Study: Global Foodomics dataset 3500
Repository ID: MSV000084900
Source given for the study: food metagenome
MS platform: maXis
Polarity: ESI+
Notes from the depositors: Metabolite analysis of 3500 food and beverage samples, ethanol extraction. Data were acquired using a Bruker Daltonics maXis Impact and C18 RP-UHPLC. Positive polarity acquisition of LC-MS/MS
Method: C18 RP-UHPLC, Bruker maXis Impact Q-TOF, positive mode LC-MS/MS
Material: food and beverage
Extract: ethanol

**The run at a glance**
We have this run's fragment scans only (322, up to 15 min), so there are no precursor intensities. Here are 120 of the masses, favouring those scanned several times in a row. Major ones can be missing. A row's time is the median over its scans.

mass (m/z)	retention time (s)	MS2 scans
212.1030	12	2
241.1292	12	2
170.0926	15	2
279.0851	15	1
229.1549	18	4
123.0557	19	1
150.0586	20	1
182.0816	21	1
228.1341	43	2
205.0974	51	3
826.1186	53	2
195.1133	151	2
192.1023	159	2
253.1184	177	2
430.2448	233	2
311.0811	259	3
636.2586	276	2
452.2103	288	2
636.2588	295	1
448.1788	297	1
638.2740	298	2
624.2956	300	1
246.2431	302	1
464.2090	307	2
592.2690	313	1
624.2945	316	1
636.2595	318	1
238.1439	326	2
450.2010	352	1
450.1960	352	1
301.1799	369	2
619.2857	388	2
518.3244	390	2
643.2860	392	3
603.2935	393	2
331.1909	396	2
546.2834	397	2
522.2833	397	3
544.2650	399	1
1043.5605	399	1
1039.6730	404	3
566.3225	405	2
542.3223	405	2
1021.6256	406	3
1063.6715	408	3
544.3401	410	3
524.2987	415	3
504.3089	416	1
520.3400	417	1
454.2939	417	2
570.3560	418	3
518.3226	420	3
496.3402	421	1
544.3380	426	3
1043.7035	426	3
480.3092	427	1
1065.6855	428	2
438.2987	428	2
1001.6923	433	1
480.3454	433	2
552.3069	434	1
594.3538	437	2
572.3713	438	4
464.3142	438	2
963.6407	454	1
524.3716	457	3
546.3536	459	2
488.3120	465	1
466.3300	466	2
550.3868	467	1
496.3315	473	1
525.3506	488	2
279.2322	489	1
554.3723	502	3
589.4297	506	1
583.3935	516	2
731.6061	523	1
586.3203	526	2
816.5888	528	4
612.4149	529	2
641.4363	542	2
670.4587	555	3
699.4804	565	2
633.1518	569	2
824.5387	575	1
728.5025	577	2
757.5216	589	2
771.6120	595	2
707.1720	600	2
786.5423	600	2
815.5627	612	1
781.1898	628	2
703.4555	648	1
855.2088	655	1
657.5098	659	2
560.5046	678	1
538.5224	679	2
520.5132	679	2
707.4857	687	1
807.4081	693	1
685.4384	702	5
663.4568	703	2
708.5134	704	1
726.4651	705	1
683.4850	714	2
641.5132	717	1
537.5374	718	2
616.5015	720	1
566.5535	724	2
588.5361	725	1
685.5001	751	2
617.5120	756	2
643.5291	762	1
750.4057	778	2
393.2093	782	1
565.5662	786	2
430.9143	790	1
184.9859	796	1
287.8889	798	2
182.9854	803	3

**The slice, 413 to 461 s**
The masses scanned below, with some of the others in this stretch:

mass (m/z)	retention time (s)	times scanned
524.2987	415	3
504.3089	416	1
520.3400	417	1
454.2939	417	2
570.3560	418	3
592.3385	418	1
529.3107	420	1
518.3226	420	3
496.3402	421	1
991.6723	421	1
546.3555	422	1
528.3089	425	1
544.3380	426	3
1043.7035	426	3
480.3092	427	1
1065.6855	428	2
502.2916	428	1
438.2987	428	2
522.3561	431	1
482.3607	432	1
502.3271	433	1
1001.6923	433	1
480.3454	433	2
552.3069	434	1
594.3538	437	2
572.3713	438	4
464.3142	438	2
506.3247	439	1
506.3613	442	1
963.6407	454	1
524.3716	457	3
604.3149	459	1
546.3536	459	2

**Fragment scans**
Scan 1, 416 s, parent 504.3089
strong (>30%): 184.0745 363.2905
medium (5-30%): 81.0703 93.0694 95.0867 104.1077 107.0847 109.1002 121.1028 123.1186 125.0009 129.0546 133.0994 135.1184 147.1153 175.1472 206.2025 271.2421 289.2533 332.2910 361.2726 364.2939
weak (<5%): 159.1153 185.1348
Composition C25H47NO7P+; not identified further. Class: Glycerophospholipids.
Peak assignments: 81.0703 C6H9+ | 93.0694 C7H9+ | 95.0867 C7H11+ | 104.1077 C5H14NO+ | 121.1028 C9H13+ | 125.0009 C2H6O4P+ | 129.0546 C6H9O3+ | 135.1184 C10H15+ | 184.0745 C5H15NO4P+ | 289.2533 C20H33O+ | 363.2905 C23H39O3+ (C2H8NO4P lost)

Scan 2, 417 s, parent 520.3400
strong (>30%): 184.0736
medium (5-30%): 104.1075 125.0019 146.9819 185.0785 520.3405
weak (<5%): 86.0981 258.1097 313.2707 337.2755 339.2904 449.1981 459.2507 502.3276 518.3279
Ion C26H51NO7P+, likely [M+H]+ of C26H50NO7P; structure open. Class: Glycerophospholipids.
Peak assignments: 104.1075 C5H14NO+ | 184.0736 C5H15NO4P+ | 337.2755 C21H37O3+ (C5H14NO4P lost) | 520.3405 C26H51NO7P+ (precursor)

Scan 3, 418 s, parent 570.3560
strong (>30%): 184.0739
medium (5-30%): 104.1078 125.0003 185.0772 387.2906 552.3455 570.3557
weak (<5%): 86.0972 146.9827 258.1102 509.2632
Probably LPC 22:5, C30H52NO7P, as [M+H]+.
Peak assignments: 104.1078 C5H14NO+ | 125.0003 C2H6O4P+ | 184.0739 C5H15NO4P+ | 387.2906 C25H39O3+ (C5H14NO4P lost) | 552.3455 C30H51NO6P+ (H2O lost) | 570.3557 C30H53NO7P+ (precursor)

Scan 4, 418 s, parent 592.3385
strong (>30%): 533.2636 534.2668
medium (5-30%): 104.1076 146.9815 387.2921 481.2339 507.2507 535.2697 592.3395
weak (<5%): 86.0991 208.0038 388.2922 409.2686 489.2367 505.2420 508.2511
Appears at about the same time as scan 3, and the two masses fit one molecule, C30H52NO7P, as [M+H]+ there and [M+Na]+ here. So this ion is probably C30H52NNaO7P+.

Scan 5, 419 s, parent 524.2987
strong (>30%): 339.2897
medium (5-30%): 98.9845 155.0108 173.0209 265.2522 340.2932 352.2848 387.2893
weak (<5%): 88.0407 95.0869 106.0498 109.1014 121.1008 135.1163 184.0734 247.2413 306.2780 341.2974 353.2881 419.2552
Composition C24H47NO9P+; not identified further. Class: Glycerophospholipids.
Peak assignments: 88.0407 C3H6NO2+ | 98.9845 H4O4P+ | 155.0108 C3H8O5P+ | 339.2897 C21H39O3+ (C3H8NO6P lost)

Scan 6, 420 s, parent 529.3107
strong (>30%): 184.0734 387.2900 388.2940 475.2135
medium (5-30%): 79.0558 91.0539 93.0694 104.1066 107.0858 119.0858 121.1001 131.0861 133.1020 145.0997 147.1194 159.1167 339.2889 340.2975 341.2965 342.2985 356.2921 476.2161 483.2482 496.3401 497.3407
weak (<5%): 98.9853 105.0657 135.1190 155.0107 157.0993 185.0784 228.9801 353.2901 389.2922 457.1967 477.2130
Tentative composition C27H47NO7P+. What was isolated is the M+1 isotope of that ion.

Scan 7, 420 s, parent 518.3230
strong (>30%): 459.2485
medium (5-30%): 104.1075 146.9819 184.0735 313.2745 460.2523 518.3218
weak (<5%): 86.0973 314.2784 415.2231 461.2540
Composition C24H50NNaO7P+; not identified further.

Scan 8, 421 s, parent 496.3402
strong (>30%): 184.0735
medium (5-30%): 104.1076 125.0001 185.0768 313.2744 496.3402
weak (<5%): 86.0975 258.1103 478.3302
Level 3: LPC 16:0 | C24H50NO7P | [M+H]+. The spectrum gives chain length, not branching or attachment site.
Peak assignments: 86.0975 C5H12N+ | 104.1076 C5H14NO+ | 125.0001 C2H6O4P+ | 184.0735 C5H15NO4P+ | 313.2744 C19H37O3+ (C5H14NO4P lost) | 478.3302 C24H49NO6P+ (H2O lost) | 496.3402 C24H51NO7P+ (precursor)

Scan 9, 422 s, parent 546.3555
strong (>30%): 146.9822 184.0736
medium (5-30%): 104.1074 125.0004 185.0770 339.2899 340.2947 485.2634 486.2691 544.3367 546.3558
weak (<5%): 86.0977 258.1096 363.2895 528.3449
A weak lead: LPC 20:3, C28H52NO7P, [M+H]+. Another ion of the same compound would help confirm this.
Peak assignments: 86.0977 C5H12N+ | 104.1074 C5H14NO+ | 125.0004 C2H6O4P+ | 184.0736 C5H15NO4P+ | 339.2899 C21H39O3+ | 546.3558 C28H53NO7P+ (precursor)

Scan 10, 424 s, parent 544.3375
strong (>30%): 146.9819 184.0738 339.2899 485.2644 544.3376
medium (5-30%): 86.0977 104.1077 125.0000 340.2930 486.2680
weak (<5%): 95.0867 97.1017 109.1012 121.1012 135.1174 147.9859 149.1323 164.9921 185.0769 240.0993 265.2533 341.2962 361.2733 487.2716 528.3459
Composition C26H52NNaO7P+; not identified further. Class: Glycerophospholipids.
Peak assignments: 86.0977 C5H12N+ | 104.1077 C5H14NO+ | 146.9819 C2H5NaO4P+ | 361.2733 C21H38NaO3+ (C5H14NO4P lost) | 485.2644 C23H43NaO7P+ (C3H9N lost) | 544.3376 C26H52NNaO7P+ (precursor)

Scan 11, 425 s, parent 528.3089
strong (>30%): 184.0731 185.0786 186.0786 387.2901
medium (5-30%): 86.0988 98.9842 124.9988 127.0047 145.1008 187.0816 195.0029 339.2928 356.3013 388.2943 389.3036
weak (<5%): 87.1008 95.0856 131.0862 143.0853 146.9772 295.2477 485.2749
Tentative composition C27H47NO7P+. Class: Glycerophospholipids. A better scan would help confirm this.
Peak assignments: 98.9842 H4O4P+ | 131.0862 C10H11+ | 339.2928 C24H37N+• | 387.2901 C25H39O3+ (C2H8NO4P lost)

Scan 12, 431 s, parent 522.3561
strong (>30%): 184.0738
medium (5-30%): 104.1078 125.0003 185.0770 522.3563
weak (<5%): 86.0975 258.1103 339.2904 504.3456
LPC 18:1, C26H52NO7P, [M+H]+; lysophosphatidylcholine by its class-specific fragments. Double-bond position and branching are not determined.
Peak assignments: 104.1078 C5H14NO+ | 125.0003 C2H6O4P+ | 184.0738 C5H15NO4P+ | 339.2904 C21H39O3+ (C5H14NO4P lost) | 504.3456 C26H51NO6P+ (H2O lost) | 522.3563 C26H53NO7P+ (precursor)

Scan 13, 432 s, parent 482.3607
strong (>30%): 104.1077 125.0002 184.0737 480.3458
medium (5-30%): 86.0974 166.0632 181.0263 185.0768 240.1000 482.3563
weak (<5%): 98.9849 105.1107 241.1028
Probably LPC O-16:0, C24H52NO6P, as [M+H]+.
Peak assignments: 86.0974 C5H12N+ | 104.1077 C5H14NO+ | 125.0002 C2H6O4P+ | 166.0632 C5H13NO3P+ | 181.0263 C5H10O5P+ | 184.0737 C5H15NO4P+ | 240.1000 C8H19NO5P+

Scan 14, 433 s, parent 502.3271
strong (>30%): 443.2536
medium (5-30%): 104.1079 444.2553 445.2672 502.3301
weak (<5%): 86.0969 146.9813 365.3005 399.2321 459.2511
Composition C24H50NNaO6P+; not identified further.

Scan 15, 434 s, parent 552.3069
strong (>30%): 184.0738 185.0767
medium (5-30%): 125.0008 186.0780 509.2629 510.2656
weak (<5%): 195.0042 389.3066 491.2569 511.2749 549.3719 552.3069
Composition C27H48NNaO7P+; not identified further. Class: Glycerophospholipids. Another ion of the same compound would help confirm this.

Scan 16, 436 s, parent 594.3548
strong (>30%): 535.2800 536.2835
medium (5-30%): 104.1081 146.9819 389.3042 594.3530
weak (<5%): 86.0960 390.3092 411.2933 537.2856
A weak lead: LPC 22:4, C30H54NO7P, [M+Na]+.
Peak assignments: 104.1081 C5H14NO+ | 146.9819 C2H5NaO4P+ | 389.3042 C23H42NaO3+ | 535.2800 C27H45NaO7P+ (C3H9N lost) | 594.3530 C30H54NNaO7P+ (precursor)

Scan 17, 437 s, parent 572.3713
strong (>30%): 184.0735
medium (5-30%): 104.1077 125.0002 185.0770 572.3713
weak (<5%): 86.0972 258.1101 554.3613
Elutes with scan 16, and the two masses fit one molecule, C30H54NO7P, as [M+Na]+ there and [M+H]+ here. LPC 22:4, C30H54NO7P, [M+H]+; lysophosphatidylcholine by its class-specific fragments. The chain is known only by its carbons and double bonds.
Peak assignments: 104.1077 C5H14NO+ | 125.0002 C2H6O4P+ | 184.0735 C5H15NO4P+ | 554.3613 C30H53NO6P+ (H2O lost) | 572.3713 C30H55NO7P+ (precursor)

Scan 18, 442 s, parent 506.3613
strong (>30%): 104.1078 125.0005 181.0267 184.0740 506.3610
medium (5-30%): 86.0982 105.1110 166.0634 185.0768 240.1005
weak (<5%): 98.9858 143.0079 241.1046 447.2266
A weak lead: LPC O-18:2, C26H52NO6P, [M+H]+.
Peak assignments: 104.1078 C5H14NO+ | 125.0005 C2H6O4P+ | 166.0634 C5H13NO3P+ | 181.0267 C5H10O5P+ | 184.0740 C5H15NO4P+ | 240.1005 C8H19NO5P+ | 506.3610 C26H53NO6P+ (precursor)

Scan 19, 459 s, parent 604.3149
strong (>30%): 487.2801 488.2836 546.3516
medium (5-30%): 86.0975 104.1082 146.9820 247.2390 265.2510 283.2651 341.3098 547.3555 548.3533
By mass alone: 104.1082 C5H14NO+, 86.0975 C5H12N+. Formula: undetermined. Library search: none.

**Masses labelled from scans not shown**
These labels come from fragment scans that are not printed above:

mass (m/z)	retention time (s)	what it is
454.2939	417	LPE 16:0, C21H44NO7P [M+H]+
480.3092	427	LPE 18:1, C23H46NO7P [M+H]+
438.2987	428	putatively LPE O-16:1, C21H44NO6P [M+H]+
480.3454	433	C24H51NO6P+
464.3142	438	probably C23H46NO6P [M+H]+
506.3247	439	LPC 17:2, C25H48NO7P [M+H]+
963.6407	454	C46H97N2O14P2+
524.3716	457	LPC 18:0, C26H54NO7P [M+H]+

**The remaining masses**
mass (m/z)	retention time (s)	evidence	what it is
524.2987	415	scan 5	C24H47NO9P+
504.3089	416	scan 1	C25H47NO7P+
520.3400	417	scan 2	probably C26H50NO7P [M+H]+
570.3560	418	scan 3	likely LPC 22:5, C30H52NO7P [M+H]+
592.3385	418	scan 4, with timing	probably [M+Na]+ of the molecule that gives 570.3560 (likely LPC 22:5)
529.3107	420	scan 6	perhaps an isotope peak of C27H47NO7P+
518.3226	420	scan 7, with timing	probably [M+Na]+ of the molecule that gives 496.3402 (LPC 16:0)
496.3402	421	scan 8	LPC 16:0, C24H50NO7P [M+H]+
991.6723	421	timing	probably [2M+H]+ of the molecule that gives 496.3402 (LPC 16:0)
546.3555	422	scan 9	tentatively LPC 20:3, C28H52NO7P [M+H]+
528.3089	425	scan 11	tentatively C27H47NO7P+
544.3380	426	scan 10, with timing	probably [M+Na]+ of the molecule that gives 522.3561 (LPC 18:1)
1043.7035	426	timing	probably [2M+H]+ of the molecule that gives 522.3561 (LPC 18:1)
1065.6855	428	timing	probably [2M+Na]+ of the molecule that gives 522.3561 (LPC 18:1)
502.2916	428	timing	probably [M+Na]+ of the molecule that gives 480.3092 (LPE 18:1)
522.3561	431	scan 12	LPC 18:1, C26H52NO7P [M+H]+
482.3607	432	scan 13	likely LPC O-16:0, C24H52NO6P [M+H]+
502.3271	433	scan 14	probably C24H50NNaO6P+
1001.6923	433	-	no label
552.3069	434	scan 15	probably C27H48NNaO7P+
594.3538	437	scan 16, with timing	probably [M+Na]+ of the molecule that gives 572.3713 (LPC 22:4)
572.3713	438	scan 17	LPC 22:4, C30H54NO7P [M+H]+
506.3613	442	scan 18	tentatively LPC O-18:2, C26H52NO6P [M+H]+
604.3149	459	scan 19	no label
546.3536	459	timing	probably [M+Na]+ of the molecule that gives 524.3716 (LPC 18:0)

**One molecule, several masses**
- At 418 s, 2 masses probably come from one molecule, likely LPC 22:5 (C30H52NO7P): 570.3560 [M+H]+ and 592.3385 [M+Na]+.
- At 421 s, 3 masses probably come from one molecule, LPC 16:0 (C24H50NO7P): 496.3402 [M+H]+, 518.3226 [M+Na]+ and 991.6723 [2M+H]+.
- At 427 s, 2 masses probably come from one molecule, LPE 18:1 (C23H46NO7P): 480.3092 [M+H]+ and 502.2916 [M+Na]+.
- At 431 s, 4 masses probably come from one molecule, LPC 18:1 (C26H52NO7P): 522.3561 [M+H]+, 544.3380 [M+Na]+, 1043.7035 [2M+H]+ and 1065.6855 [2M+Na]+.
- At 438 s, 2 masses probably come from one molecule, LPC 22:4 (C30H54NO7P): 572.3713 [M+H]+ and 594.3538 [M+Na]+.
- At 457 s, 2 masses probably come from one molecule, LPC 18:0 (C26H54NO7P): 524.3716 [M+H]+ and 546.3536 [M+Na]+.